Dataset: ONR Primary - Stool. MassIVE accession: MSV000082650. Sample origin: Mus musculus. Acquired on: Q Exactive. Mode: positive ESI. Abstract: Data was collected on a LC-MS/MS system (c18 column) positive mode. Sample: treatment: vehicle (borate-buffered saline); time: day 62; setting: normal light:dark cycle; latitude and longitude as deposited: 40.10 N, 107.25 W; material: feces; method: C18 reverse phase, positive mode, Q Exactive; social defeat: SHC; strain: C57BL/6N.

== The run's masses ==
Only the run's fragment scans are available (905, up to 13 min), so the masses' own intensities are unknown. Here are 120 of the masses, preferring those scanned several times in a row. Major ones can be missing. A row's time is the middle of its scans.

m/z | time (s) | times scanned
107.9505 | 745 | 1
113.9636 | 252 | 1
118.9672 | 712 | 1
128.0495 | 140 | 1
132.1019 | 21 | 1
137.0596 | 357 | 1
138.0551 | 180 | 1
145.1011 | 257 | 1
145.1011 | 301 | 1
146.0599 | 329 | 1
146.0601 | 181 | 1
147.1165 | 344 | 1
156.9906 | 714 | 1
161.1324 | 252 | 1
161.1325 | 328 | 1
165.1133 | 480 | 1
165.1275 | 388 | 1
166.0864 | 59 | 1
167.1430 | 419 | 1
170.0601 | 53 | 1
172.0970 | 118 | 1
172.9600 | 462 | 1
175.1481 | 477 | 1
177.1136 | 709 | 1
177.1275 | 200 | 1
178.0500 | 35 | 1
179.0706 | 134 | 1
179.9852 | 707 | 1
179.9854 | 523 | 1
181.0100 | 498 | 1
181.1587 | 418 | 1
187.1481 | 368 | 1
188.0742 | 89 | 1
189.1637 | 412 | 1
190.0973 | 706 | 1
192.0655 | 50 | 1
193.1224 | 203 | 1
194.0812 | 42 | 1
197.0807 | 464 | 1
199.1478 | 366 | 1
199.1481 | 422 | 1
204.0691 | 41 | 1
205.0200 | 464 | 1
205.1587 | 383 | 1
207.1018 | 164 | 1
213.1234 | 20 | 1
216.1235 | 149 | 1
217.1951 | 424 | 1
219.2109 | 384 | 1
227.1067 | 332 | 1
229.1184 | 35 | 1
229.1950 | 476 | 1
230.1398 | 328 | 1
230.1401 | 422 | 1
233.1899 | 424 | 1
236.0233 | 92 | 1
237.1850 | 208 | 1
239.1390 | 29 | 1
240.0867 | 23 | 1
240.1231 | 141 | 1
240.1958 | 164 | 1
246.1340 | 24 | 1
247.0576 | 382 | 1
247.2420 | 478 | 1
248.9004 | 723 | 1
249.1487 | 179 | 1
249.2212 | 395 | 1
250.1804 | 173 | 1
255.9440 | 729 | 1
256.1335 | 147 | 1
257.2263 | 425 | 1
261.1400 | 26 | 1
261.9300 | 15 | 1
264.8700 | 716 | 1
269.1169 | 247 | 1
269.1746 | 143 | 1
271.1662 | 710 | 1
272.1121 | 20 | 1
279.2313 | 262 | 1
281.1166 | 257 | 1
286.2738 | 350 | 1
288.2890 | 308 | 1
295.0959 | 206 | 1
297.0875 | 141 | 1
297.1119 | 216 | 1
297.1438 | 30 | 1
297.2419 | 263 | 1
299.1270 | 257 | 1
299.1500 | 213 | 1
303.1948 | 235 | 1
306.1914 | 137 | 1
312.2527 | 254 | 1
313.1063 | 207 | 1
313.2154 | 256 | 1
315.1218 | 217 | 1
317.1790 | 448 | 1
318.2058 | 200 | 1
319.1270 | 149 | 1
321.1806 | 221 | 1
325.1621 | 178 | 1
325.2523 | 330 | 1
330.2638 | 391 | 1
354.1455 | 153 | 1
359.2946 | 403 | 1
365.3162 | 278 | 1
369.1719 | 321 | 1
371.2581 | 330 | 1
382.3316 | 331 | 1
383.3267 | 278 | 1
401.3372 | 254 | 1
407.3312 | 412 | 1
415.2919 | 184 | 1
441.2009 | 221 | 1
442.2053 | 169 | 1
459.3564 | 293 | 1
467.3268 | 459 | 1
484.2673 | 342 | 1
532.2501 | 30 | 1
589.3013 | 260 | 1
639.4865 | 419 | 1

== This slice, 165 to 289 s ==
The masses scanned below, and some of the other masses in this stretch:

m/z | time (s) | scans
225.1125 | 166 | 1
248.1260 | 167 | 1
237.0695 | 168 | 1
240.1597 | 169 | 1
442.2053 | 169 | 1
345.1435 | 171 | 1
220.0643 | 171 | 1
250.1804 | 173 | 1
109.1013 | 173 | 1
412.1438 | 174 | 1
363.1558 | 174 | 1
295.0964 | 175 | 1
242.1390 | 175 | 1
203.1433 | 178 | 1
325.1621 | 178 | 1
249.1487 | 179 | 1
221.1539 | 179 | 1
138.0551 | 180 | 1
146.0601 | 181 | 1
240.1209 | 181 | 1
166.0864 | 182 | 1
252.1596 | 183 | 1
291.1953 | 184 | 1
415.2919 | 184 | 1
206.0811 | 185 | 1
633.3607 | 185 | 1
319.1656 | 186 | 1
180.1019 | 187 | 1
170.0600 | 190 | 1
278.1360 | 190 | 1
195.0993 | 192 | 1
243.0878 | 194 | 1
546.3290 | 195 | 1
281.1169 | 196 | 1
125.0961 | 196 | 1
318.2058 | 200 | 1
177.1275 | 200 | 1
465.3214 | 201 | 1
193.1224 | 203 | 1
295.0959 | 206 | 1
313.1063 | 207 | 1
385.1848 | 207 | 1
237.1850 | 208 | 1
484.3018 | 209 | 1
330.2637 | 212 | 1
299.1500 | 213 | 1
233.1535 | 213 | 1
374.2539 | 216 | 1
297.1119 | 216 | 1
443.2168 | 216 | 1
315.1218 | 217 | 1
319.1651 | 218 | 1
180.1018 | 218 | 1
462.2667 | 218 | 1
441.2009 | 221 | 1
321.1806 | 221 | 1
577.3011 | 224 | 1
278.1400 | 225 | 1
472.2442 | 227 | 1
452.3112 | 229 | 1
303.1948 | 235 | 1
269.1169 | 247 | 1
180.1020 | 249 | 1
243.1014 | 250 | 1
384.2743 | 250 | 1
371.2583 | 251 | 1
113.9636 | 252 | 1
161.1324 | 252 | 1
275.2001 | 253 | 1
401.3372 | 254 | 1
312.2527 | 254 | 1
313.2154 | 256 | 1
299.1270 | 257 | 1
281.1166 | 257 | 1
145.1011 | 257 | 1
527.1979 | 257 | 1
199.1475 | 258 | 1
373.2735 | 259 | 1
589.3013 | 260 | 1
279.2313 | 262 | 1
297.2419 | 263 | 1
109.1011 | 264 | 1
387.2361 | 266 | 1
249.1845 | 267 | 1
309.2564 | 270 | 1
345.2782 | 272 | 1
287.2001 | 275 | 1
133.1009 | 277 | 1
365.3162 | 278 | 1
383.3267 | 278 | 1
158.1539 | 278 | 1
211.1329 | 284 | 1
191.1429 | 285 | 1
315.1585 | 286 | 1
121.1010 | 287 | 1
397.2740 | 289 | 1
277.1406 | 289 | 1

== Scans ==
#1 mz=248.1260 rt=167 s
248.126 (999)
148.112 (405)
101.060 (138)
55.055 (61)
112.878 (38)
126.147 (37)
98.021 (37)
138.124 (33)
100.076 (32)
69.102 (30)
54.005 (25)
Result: Ion formula C12H19NNaO3+; adduct and structure open. This ion alone may not settle the call.
Fragment ions:
  55.055 C4H7+
  98.021 C2H5NNaO2+
  100.076 C5H10NO+
  101.060 C5H9O2+
  148.112 C10H14N+
  248.126 C12H19NNaO3+ (precursor)

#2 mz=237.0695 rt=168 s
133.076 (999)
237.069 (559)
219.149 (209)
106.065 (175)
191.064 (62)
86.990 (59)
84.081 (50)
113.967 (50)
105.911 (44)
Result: Ion formula C11H13N2O2S+; adduct and structure open.
Fragment ions:
  84.081 C5H10N+
  86.990 C3H3OS+
  106.065 C7H8N+
  133.076 C8H9N2+
  191.064 C10H11N2S+ (CH2O2 lost)
  237.069 C11H13N2O2S+ (precursor)

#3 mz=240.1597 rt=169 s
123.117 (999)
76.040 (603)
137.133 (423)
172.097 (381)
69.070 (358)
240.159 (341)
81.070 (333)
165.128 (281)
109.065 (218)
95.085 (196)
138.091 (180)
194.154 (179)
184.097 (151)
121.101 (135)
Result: Likely formula C13H21NO3 ([M+H]+, ion C13H22NO3+).
Fragment ions:
  69.070 C5H9+
  76.040 C2H6NO2+
  81.070 C6H9+
  95.085 C7H11+
  109.065 C7H9O+
  121.101 C9H13+
  123.117 C9H15+
  137.133 C10H17+
  138.091 C8H12NO+
  165.128 C11H17O+ (C2H5NO2 lost)
  172.097 C8H14NO3+ (C5H8 lost)
  184.097 C9H14NO3+ (C4H8 lost)
  194.154 C12H20NO+ (CH2O2 lost)
  240.159 C13H22NO3+ (precursor)
Possible structures for C13H21NO3 [M+H]+ (probability):
  10% CC(C)=CCCC(C)=CCC(=O)NCC(=O)O (in silico)
  4% C=C(C)C(CC=C(C)C)CC(=O)NCC(=O)O (in silico)
  86% not listed

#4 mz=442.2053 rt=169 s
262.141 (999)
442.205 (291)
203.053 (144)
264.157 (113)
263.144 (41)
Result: Likely formula C19H33NO9 ([M+Na]+, ion C19H33NNaO9+).
Fragment ions:
  203.053 C6H12NaO6+
  262.141 C13H21NNaO3+
  264.157 C13H23NNaO3+
  442.205 C19H33NNaO9+ (precursor)

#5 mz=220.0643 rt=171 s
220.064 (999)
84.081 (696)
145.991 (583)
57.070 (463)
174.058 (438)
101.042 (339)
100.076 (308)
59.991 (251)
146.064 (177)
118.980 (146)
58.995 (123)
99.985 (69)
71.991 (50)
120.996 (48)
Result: Likely formula C8H13NO4S ([M+H]+, ion C8H14NO4S+).
Fragment ions:
  57.070 C4H9+
  58.995 C2H3S+
  59.991 CH2NS+
  71.991 C2H2NS+
  84.081 C5H10N+
  99.985 C3H2NOS+
  100.076 C5H10NO+
  101.042 C5H9S+
  118.980 C3H3O3S+
  120.996 C3H5O3S+ (C5H9NO lost)
  145.991 C4H4NO3S+ (C4H10O lost)
  146.064 C6H12NOS+ (C2H2O3 lost)
  174.058 C7H12NO2S+ (CH2O2 lost)
  220.064 C8H14NO4S+ (precursor)

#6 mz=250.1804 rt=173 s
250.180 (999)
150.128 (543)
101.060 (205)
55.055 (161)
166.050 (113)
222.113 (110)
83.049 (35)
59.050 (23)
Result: Ion formula C15H24NO2+; adduct and structure open.
Fragment ions:
  55.055 C4H7+
  59.050 C3H7O+
  83.049 C5H7O+
  101.060 C5H9O2+
  150.128 C10H16N+
  250.180 C15H24NO2+ (precursor)

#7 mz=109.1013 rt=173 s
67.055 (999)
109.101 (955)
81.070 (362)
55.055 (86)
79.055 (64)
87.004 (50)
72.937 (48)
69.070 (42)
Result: Ion formula C8H13+; adduct and structure open.
Fragment ions:
  55.055 C4H7+ (C4H6 lost)
  67.055 C5H7+ (C3H6 lost)
  69.070 C5H9+ (C3H4 lost)
  79.055 C6H7+ (C2H6 lost)
  81.070 C6H9+ (C2H4 lost)
  109.101 C8H13+ (precursor)

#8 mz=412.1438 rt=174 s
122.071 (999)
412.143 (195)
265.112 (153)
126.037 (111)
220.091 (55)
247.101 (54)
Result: Formula candidates: C20H22N5O3S+ 0.63. If right, neutral C20H21N5O3S, [M+H]+. Assuming C20H22N5O3S+: fragments: 265.112 C12H17N4OS+, 247.101 C12H15N4S+, 220.091 C11H14N3S+, 126.037 C6H8NS+, 122.071 C6H8N3+.

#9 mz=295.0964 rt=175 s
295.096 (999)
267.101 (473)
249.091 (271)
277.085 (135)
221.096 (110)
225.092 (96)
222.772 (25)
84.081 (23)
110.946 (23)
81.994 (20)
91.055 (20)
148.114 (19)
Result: Ion formula C18H15O4+; adduct and structure open.
Fragment ions:
  91.055 C7H7+
  221.096 C16H13O+ (C2H2O3 lost)
  225.092 C15H13O2+ (C3H2O2 lost)
  249.091 C17H13O2+ (CH2O2 lost)
  267.101 C17H15O3+ (CO lost)
  277.085 C18H13O3+ (H2O lost)
  295.096 C18H15O4+ (precursor)

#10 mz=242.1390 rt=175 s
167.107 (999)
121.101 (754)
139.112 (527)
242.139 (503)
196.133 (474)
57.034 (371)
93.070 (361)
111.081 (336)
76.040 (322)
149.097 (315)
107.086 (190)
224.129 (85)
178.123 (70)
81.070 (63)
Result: Ion formula C12H20NO4+; adduct and structure open. Class: Carboxylic acids and derivatives.
Fragment ions:
  57.034 C3H5O+
  76.040 C2H6NO2+
  81.070 C6H9+
  93.070 C7H9+
  107.086 C8H11+
  111.081 C7H11O+
  121.101 C9H13+
  139.112 C9H15O+
  149.097 C10H13O+ (C2H7NO3 lost)
  167.107 C10H15O2+ (C2H5NO2 lost)
  178.123 C11H16NO+ (CH2O2 + H2O lost)
  196.133 C11H18NO2+ (CH2O2 lost)
  224.129 C12H18NO3+ (H2O lost)
  242.139 C12H20NO4+ (precursor)

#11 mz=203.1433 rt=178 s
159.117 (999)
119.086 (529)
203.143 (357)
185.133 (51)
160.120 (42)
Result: Ion formula C14H19O+; adduct and structure open.
Fragment ions:
  119.086 C9H11+ (C5H8O lost)
  159.117 C12H15+ (C2H4O lost)
  185.133 C14H17+ (H2O lost)
  203.143 C14H19O+ (precursor)

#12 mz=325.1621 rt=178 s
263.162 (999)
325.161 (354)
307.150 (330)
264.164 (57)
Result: Ion formula C15H26NaO6+; adduct and structure open. This ion alone may not settle the call.
Fragment ions:
  263.162 C14H24NaO3+ (CH2O3 lost)
  325.161 C15H26NaO6+ (precursor)

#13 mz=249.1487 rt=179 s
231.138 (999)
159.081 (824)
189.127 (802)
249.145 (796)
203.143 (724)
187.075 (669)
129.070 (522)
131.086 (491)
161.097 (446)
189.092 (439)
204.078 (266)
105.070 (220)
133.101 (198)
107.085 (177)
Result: Likely formula C15H20O3 ([M+H]+, ion C15H21O3+). Class: Prenol lipids.
Fragment ions:
  105.070 C8H9+
  107.085 C8H11+
  129.070 C10H9+
  131.086 C10H11+
  133.101 C10H13+
  159.081 C11H11O+ (C4H10O2 lost)
  161.097 C11H13O+ (C4H8O2 lost)
  187.075 C12H11O2+
  189.092 C12H13O2+ (C3H8O lost)
  189.127 C13H17O+ (C2H4O2 lost)
  203.143 C14H19O+ (CH2O2 lost)
  231.138 C15H19O2+ (H2O lost)
Possible structures for C15H20O3 [M+H]+ (probability):
  6% parthenolide, C=C1C(=O)OC2C1CCC(C)=CCCC1(C)OC21
  3% Arteannuin B, C=C1C(=O)OC23C1CCC(C)C2CCC1(C)OC13
  3% C=C1C(=O)OC2CC(C)C(CCC(C)=O)=CCC12
  3% C=C1C(=O)OC2CC3(C)C(CCC(C)=O)C3CC12
  3% CC1=CC2CC34OC5OC5C3(O4)C(C)(C)C2CC1
  82% not listed

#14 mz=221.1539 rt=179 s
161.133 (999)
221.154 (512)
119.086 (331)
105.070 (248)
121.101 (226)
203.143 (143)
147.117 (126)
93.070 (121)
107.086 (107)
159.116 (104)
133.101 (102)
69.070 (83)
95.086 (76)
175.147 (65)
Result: Likely formula C14H20O2 ([M+H]+, ion C14H21O2+).
Fragment ions:
  69.070 C5H9+
  93.070 C7H9+
  95.086 C7H11+
  105.070 C8H9+
  107.086 C8H11+
  119.086 C9H11+
  121.101 C9H13+
  133.101 C10H13+ (C4H8O2 lost)
  147.117 C11H15+ (C3H6O2 lost)
  159.116 C12H15+ (C2H6O2 lost)
  161.133 C12H17+ (C2H4O2 lost)
  203.143 C14H19O+ (H2O lost)
  221.154 C14H21O2+ (precursor)

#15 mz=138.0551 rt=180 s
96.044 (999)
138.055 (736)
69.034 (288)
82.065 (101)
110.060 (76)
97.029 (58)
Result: Ion formula C7H8NO2+; adduct and structure open. May be an in-source fragment.
Fragment ions:
  69.034 C4H5O+ (C3H3NO lost)
  82.065 C5H8N+ (C2O2 lost)
  96.044 C5H6NO+ (C2H2O lost)
  97.029 C5H5O2+ (C2H3N lost)
  110.060 C6H8NO+ (CO lost)
  138.055 C7H8NO2+ (precursor)

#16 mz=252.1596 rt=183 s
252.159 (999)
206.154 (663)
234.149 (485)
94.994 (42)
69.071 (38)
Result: Likely formula C14H21NO3 ([M+H]+, ion C14H22NO3+).
Fragment ions:
  69.071 C5H9+
  206.154 C13H20NO+ (CH2O2 lost)
  234.149 C14H20NO2+ (H2O lost)
  252.159 C14H22NO3+ (precursor)

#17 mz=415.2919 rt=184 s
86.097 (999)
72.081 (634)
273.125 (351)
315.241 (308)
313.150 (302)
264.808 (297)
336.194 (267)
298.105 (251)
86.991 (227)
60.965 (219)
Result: Likely formula C20H38N4O5 ([M+H]+, ion C20H39N4O5+). This scan alone may not settle the call.
Fragment ions:
  72.081 C4H10N+
  86.097 C5H12N+

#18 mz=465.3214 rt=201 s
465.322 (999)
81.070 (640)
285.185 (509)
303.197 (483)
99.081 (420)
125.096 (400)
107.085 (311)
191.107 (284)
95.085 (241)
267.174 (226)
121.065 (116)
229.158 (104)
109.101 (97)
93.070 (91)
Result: Likely formula C27H44O6 ([M+H]+, ion C27H45O6+).
Fragment ions:
  81.070 C6H9+
  93.070 C7H9+
  95.085 C7H11+
  99.081 C6H11O+
  107.085 C8H11+
  109.101 C8H13+
  121.065 C8H9O+
  125.096 C8H13O+
  191.107 C12H15O2+
  229.158 C16H21O+
  303.197 C19H27O3+
  465.322 C27H45O6+ (precursor)
Possible structures for C27H44O6 [M+H]+ (probability):
  14% CC(C)(O)CCC(O)C(C)(O)C1CCC2C3=CC(=O)C4CC(O)C(O)CC4(C)C3CCC21C
  5% Ecdysone, CC(C(O)CCC(C)(C)O)C1CCC2(O)C3=CC(=O)C4CC(O)C(O)CC4(C)C3CCC12C
  3% 2-Deoxy-20-hydroxyecdysone, CC(C)(O)CCC(O)C(C)(O)C1CCC2(O)C3=CC(=O)C4CC(O)CCC4(C)C3CCC12C
  78% not listed

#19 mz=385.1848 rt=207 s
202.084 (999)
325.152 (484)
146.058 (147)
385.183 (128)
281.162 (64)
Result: Formula candidates: C13H30N4O7P+ 0.09.

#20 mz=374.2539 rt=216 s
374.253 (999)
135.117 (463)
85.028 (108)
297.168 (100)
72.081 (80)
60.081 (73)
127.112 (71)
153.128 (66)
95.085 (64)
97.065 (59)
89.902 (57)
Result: Likely formula C19H35NO6 ([M+H]+, ion C19H36NO6+). Class: Fatty Acyls.
Fragment ions:
  60.081 C3H10N+
  72.081 C4H10N+
  85.028 C4H5O2+
  95.085 C7H11+
  97.065 C6H9O+
  127.112 C8H15O+
  135.117 C10H15+
  153.128 C10H17O+
  374.253 C19H36NO6+ (precursor)

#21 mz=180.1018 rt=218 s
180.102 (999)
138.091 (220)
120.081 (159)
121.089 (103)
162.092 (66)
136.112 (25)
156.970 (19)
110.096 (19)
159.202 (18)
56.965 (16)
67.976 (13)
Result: Ion formula C10H14NO2+; adduct and structure open.
Fragment ions:
  110.096 C7H12N+ (C3H2O2 lost)
  120.081 C8H10N+ (C2H4O2 lost)
  121.089 C8H11N+•
  136.112 C9H14N+ (CO2 lost)
  138.091 C8H12NO+ (C2H2O lost)
  162.092 C10H12NO+ (H2O lost)
  180.102 C10H14NO2+ (precursor)

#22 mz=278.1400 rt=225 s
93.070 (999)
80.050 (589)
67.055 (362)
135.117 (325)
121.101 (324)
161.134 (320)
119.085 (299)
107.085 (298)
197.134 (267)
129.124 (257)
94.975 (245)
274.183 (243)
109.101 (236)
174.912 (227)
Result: Low-mass fragments fit 135.117 C10H15+, 121.101 C9H13+, 119.085 C9H11+, 109.101 C8H13+, 107.085 C8H11+, 93.070 C7H9+, 80.050 C5H6N+, 67.055 C5H7+.

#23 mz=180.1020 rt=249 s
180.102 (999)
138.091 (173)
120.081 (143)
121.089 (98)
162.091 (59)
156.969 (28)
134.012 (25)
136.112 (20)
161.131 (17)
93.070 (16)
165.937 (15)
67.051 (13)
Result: Ion formula C10H14NO2+; adduct and structure open.
Fragment ions:
  93.070 C7H9+ (C3H5NO2 lost)
  120.081 C8H10N+ (C2H4O2 lost)
  121.089 C8H11N+•
  136.112 C9H14N+ (CO2 lost)
  138.091 C8H12NO+ (C2H2O lost)
  162.091 C10H12NO+ (H2O lost)
  180.102 C10H14NO2+ (precursor)

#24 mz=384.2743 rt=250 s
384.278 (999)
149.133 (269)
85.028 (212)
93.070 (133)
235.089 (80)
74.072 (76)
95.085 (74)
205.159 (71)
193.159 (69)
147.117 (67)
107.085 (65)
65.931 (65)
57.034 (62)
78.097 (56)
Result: Formula candidates: C21H38NO5+ 0.82. If right, neutral C21H37NO5, [M+H]+. Assuming C21H38NO5+: assigned ions: 205.159 C14H21O+, 193.159 C13H21O+, 149.133 C11H17+, 147.117 C11H15+, 107.085 C8H11+, 95.085 C7H11+, 93.070 C7H9+, 85.028 C4H5O2+, 57.034 C3H5O+.

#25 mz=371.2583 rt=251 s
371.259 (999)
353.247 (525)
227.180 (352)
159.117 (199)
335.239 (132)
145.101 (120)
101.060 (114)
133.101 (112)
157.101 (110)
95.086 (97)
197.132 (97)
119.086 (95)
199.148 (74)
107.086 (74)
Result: Level 3: related to the [M+H-2H2O]+ ion of 3a,4b,7a-trihydroxy-5b-cholanoic acid, CC(CCC(=O)O)C1CCC2C3C(O)CC4C(O)C(O)CCC4(C)C3CCC12C, with -H2 (-2.0157 Da). That gives C24H35O3+. The scaffold is a hypothesis.
Fragment ions:
  95.086 C7H11+
  107.086 C8H11+
  119.086 C9H11+
  133.101 C10H13+
  145.101 C11H13+
  157.101 C12H13+
  159.117 C12H15+
  197.132 C15H17+
  199.148 C15H19+
  227.180 C17H23+
  335.239 C24H31O+ (2 H2O lost)
  353.247 C24H33O2+ (H2O lost)
  371.259 C24H35O3+ (precursor)

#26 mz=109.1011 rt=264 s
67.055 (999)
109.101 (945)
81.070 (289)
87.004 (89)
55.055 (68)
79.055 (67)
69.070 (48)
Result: Ion formula C8H13+; adduct and structure open.
Fragment ions:
  55.055 C4H7+ (C4H6 lost)
  67.055 C5H7+ (C3H6 lost)
  69.070 C5H9+ (C3H4 lost)
  79.055 C6H7+ (C2H6 lost)
  81.070 C6H9+ (C2H4 lost)
  109.101 C8H13+ (precursor)

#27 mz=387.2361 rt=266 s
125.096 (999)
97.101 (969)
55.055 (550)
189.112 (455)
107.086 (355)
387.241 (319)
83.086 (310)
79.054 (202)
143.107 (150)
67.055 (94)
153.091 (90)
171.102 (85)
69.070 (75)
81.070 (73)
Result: Ion formula C20H35O7+; adduct and structure open.
Fragment ions:
  55.055 C4H7+
  67.055 C5H7+
  69.070 C5H9+
  79.054 C6H7+
  81.070 C6H9+
  83.086 C6H11+
  97.101 C7H13+
  107.086 C8H11+
  125.096 C8H13O+
  143.107 C8H15O2+
  153.091 C9H13O2+
  171.102 C9H15O3+
  189.112 C9H17O4+
  387.241 C20H35O7+ (precursor)

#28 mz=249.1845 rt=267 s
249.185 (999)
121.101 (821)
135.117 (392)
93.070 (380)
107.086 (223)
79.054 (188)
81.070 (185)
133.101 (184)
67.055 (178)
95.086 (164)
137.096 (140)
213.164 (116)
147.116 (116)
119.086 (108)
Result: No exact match. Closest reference: FA 18:3;O ([M+H-H2O]+ 277.2162), shifted by -28.0313 (-C2H4). Ion formula C16H25O2+. Treat the relationship as a lead only.
Fragment ions:
  67.055 C5H7+
  79.054 C6H7+
  81.070 C6H9+
  93.070 C7H9+
  95.086 C7H11+
  107.086 C8H11+
  119.086 C9H11+
  121.101 C9H13+
  133.101 C10H13+
  135.117 C10H15+
  137.096 C9H13O+
  147.116 C11H15+
  213.164 C16H21+ (2 H2O lost)
  249.185 C16H25O2+ (precursor)

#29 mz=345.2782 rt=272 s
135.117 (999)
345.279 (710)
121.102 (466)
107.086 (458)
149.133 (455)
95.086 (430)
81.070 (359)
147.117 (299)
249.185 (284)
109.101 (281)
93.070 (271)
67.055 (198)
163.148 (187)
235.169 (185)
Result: Ion formula C23H37O2+; adduct and structure open. Class: Steroids and steroid derivatives.
Fragment ions:
  67.055 C5H7+
  81.070 C6H9+
  93.070 C7H9+
  95.086 C7H11+
  107.086 C8H11+
  109.101 C8H13+
  121.102 C9H13+
  135.117 C10H15+
  147.117 C11H15+
  149.133 C11H17+
  163.148 C12H19+
  235.169 C15H23O2+
  249.185 C16H25O2+ (C7H12 lost)
  345.279 C23H37O2+ (precursor)
Possible structures (probability):
  13% CC(CCC(=O)O)C1CCC2C1CCC1C2CCC2CC(O)CCC21C as [M+H-H2O]+
  9% CC(CCC(=O)O)C1CCC2C3CCC4CC(O)CCC4C3CCC12C as [M+H-H2O]+
  3% Cardanolide, CC12CCCCC1CCC1C2CCC2(C)C(C3COC(=O)C3)CCC12 as [M+H]+
  75% not listed

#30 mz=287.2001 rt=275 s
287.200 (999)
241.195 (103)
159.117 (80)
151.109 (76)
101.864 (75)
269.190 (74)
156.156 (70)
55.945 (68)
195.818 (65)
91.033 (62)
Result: Ion formula C19H27O2+; adduct and structure open.

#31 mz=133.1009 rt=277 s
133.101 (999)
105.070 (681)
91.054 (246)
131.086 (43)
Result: Ion formula C10H13+; adduct and structure open.
Fragment ions:
  91.054 C7H7+ (C3H6 lost)
  105.070 C8H9+ (C2H4 lost)
  133.101 C10H13+ (precursor)

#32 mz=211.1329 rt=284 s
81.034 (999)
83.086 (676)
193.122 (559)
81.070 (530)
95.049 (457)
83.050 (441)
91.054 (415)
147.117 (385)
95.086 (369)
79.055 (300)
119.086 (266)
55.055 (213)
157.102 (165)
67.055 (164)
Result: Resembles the [M+H-H2O]+ spectrum of Brassylic acid (O=C(O)CCCCCCCCCCCC(=O)O, m/z 227.1642); the precursor differs by -CH4. Ion formula C12H19O3+. The link is tentative.
Fragment ions:
  67.055 C5H7+
  79.055 C6H7+
  81.034 C5H5O+
  81.070 C6H9+
  83.050 C5H7O+
  83.086 C6H11+
  91.054 C7H7+
  95.049 C6H7O+
  95.086 C7H11+
  119.086 C9H11+ (C3H8O3 lost)
  147.117 C11H15+ (CH2O2 + H2O lost)
  157.102 C12H13+ (3 H2O lost)
  193.122 C12H17O2+ (H2O lost)

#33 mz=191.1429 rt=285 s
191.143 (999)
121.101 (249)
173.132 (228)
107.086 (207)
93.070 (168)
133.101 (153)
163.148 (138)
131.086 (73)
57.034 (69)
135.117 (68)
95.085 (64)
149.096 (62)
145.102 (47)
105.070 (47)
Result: Level 3: related to the [M+H-H2O]+ ion of 3-(2-methylpropyl)-3a,4,5,6-tetrahydro-2-benzofuran-1(3h)-one, CC(C)CC1OC(=O)C2=CCCCC21, with +CH2 (+14.0157 Da). Ion formula C13H19O+. Suggests one more CH2 (methylated form or homolog). Treat the relationship as a lead only.
Fragment ions:
  57.034 C3H5O+
  93.070 C7H9+ (C6H10O lost)
  95.085 C7H11+ (C6H8O lost)
  105.070 C8H9+ (C5H10O lost)
  107.086 C8H11+ (C5H8O lost)
  121.101 C9H13+ (C4H6O lost)
  131.086 C10H11+ (C3H8O lost)
  133.101 C10H13+ (C3H6O lost)
  135.117 C10H15+ (C3H4O lost)
  145.102 C11H13+ (C2H6O lost)
  149.096 C10H13O+ (C3H6 lost)
  163.148 C12H19+ (CO lost)
  173.132 C13H17+ (H2O lost)
  191.143 C13H19O+ (precursor)

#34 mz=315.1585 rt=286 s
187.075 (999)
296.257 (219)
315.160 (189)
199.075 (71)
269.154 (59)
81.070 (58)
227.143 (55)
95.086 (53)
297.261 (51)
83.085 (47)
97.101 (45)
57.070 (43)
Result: Best ion formula, uncertain: C19H23O4+.
Fragment ions:
  57.070 C4H9+
  81.070 C6H9+
  83.085 C6H11+
  95.086 C7H11+
  97.101 C7H13+
  187.075 C12H11O2+
  199.075 C13H11O2+
  227.143 C16H19O+ (C3H4O3 lost)
  269.154 C18H21O2+ (CH2O2 lost)
  315.160 C19H23O4+ (precursor)

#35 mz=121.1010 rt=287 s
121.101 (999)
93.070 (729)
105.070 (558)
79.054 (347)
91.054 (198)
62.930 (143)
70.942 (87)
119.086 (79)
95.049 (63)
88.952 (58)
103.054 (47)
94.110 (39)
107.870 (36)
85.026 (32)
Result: Ion formula C9H13+; adduct and structure open.
Fragment ions:
  79.054 C6H7+ (C3H6 lost)
  91.054 C7H7+ (C2H6 lost)
  93.070 C7H9+ (C2H4 lost)
  105.070 C8H9+ (CH4 lost)
  121.101 C9H13+ (precursor)

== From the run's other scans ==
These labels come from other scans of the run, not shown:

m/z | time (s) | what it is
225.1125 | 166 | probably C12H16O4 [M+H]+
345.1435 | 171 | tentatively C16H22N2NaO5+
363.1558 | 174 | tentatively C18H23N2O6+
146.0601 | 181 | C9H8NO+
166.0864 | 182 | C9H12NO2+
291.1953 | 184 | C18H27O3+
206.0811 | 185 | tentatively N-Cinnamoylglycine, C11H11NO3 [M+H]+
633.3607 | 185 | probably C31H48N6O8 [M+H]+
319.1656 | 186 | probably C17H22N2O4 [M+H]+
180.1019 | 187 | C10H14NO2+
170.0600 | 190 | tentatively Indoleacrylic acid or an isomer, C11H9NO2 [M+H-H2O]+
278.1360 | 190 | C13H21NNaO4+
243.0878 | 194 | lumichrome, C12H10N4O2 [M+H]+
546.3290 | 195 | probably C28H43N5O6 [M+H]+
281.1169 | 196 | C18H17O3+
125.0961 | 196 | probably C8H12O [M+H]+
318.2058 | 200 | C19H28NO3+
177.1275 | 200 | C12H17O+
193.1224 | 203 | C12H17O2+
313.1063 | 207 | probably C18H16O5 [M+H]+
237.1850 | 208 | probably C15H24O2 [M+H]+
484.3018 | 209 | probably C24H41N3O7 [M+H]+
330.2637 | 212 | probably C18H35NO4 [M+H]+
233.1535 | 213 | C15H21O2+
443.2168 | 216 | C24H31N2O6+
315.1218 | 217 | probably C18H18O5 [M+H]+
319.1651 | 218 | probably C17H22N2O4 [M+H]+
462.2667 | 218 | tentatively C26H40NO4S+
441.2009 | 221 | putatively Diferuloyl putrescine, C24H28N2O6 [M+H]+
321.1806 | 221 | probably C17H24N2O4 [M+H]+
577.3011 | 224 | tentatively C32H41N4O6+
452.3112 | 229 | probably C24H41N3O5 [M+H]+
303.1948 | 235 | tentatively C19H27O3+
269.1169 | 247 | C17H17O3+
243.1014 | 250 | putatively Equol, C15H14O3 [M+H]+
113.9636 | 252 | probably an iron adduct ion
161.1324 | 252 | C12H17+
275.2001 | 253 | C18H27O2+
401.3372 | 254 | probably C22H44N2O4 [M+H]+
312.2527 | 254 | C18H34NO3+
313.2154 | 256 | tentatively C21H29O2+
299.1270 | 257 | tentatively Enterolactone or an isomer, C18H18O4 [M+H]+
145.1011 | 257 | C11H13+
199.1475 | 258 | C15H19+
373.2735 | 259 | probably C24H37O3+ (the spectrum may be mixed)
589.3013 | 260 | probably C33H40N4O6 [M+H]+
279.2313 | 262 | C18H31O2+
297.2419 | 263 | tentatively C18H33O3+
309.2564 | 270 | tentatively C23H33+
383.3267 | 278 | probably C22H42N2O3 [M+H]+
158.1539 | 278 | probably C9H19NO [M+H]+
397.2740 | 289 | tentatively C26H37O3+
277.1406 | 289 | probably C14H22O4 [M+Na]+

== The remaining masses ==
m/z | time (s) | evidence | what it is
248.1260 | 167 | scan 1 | probably C12H19NNaO3+
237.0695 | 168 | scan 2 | C11H13N2O2S+
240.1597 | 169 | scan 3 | probably C13H21NO3 [M+H]+
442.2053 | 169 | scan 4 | probably C19H33NO9 [M+Na]+
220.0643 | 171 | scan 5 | probably C8H13NO4S [M+H]+
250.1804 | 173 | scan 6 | C15H24NO2+
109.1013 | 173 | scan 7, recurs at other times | C8H13+ (perhaps background, or a peak's tail)
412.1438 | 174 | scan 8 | unknown
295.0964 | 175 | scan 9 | C18H15O4+
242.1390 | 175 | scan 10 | C12H20NO4+
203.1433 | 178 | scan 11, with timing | probably [M+H-H2O]+ of the molecule that gives 221.1539 (C14H20O2)
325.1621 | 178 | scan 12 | probably C15H26NaO6+
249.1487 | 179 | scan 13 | probably C15H20O3 [M+H]+
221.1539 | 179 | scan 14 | probably C14H20O2 [M+H]+
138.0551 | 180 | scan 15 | C7H8NO2+
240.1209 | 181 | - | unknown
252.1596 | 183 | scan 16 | probably C14H21NO3 [M+H]+
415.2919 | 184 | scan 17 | probably C20H38N4O5 [M+H]+
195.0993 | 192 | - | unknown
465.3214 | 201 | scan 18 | probably C27H44O6 [M+H]+
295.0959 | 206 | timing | probably [M+H-H2O]+ of the molecule that gives 313.1063 (C18H16O5)
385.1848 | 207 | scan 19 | unknown
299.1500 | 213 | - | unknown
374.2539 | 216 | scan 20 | probably C19H35NO6 [M+H]+
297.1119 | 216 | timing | probably [M+H-H2O]+ of the molecule that gives 315.1218 (C18H18O5)
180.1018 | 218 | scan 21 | C10H14NO2+
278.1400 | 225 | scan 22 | unknown
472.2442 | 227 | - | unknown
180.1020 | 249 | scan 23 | C10H14NO2+
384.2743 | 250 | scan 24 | unknown
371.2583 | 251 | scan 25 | C24H35O3+
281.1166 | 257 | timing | probably [M+H-H2O]+ of the molecule that gives 299.1270 (tentatively Enterolactone or an isomer)
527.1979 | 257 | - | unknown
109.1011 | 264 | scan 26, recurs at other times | C8H13+ (perhaps background, or a peak's tail)
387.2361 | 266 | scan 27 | C20H35O7+
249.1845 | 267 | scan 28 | C16H25O2+
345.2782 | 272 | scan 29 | C23H37O2+
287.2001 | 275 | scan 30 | probably C19H27O2+
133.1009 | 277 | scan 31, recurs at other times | C10H13+ (perhaps background, or a peak's tail)
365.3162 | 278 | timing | probably [M+H-H2O]+ of the molecule that gives 383.3267 (C22H42N2O3)
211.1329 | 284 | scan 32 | C12H19O3+
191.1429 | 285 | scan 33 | C13H19O+
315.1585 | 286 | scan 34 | tentatively C19H23O4+
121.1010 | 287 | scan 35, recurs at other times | C9H13+ (perhaps background, or a peak's tail)

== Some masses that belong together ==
- At 179 s, 2 masses probably come from one molecule, C14H20O2: 221.1539 [M+H]+ and 203.1433 [M+H-H2O]+.
- At 207 s, 2 masses probably come from one molecule, C18H16O5: 313.1063 [M+H]+ and 295.0959 [M+H-H2O]+.
- At 217 s, 2 masses probably come from one molecule, C18H18O5: 315.1218 [M+H]+ and 297.1119 [M+H-H2O]+.
- At 257 s, 2 masses probably come from one molecule, tentatively Enterolactone or an isomer (C18H18O4): 299.1270 [M+H]+ and 281.1166 [M+H-H2O]+.
- At 278 s, 2 masses probably come from one molecule, C22H42N2O3: 383.3267 [M+H]+ and 365.3162 [M+H-H2O]+.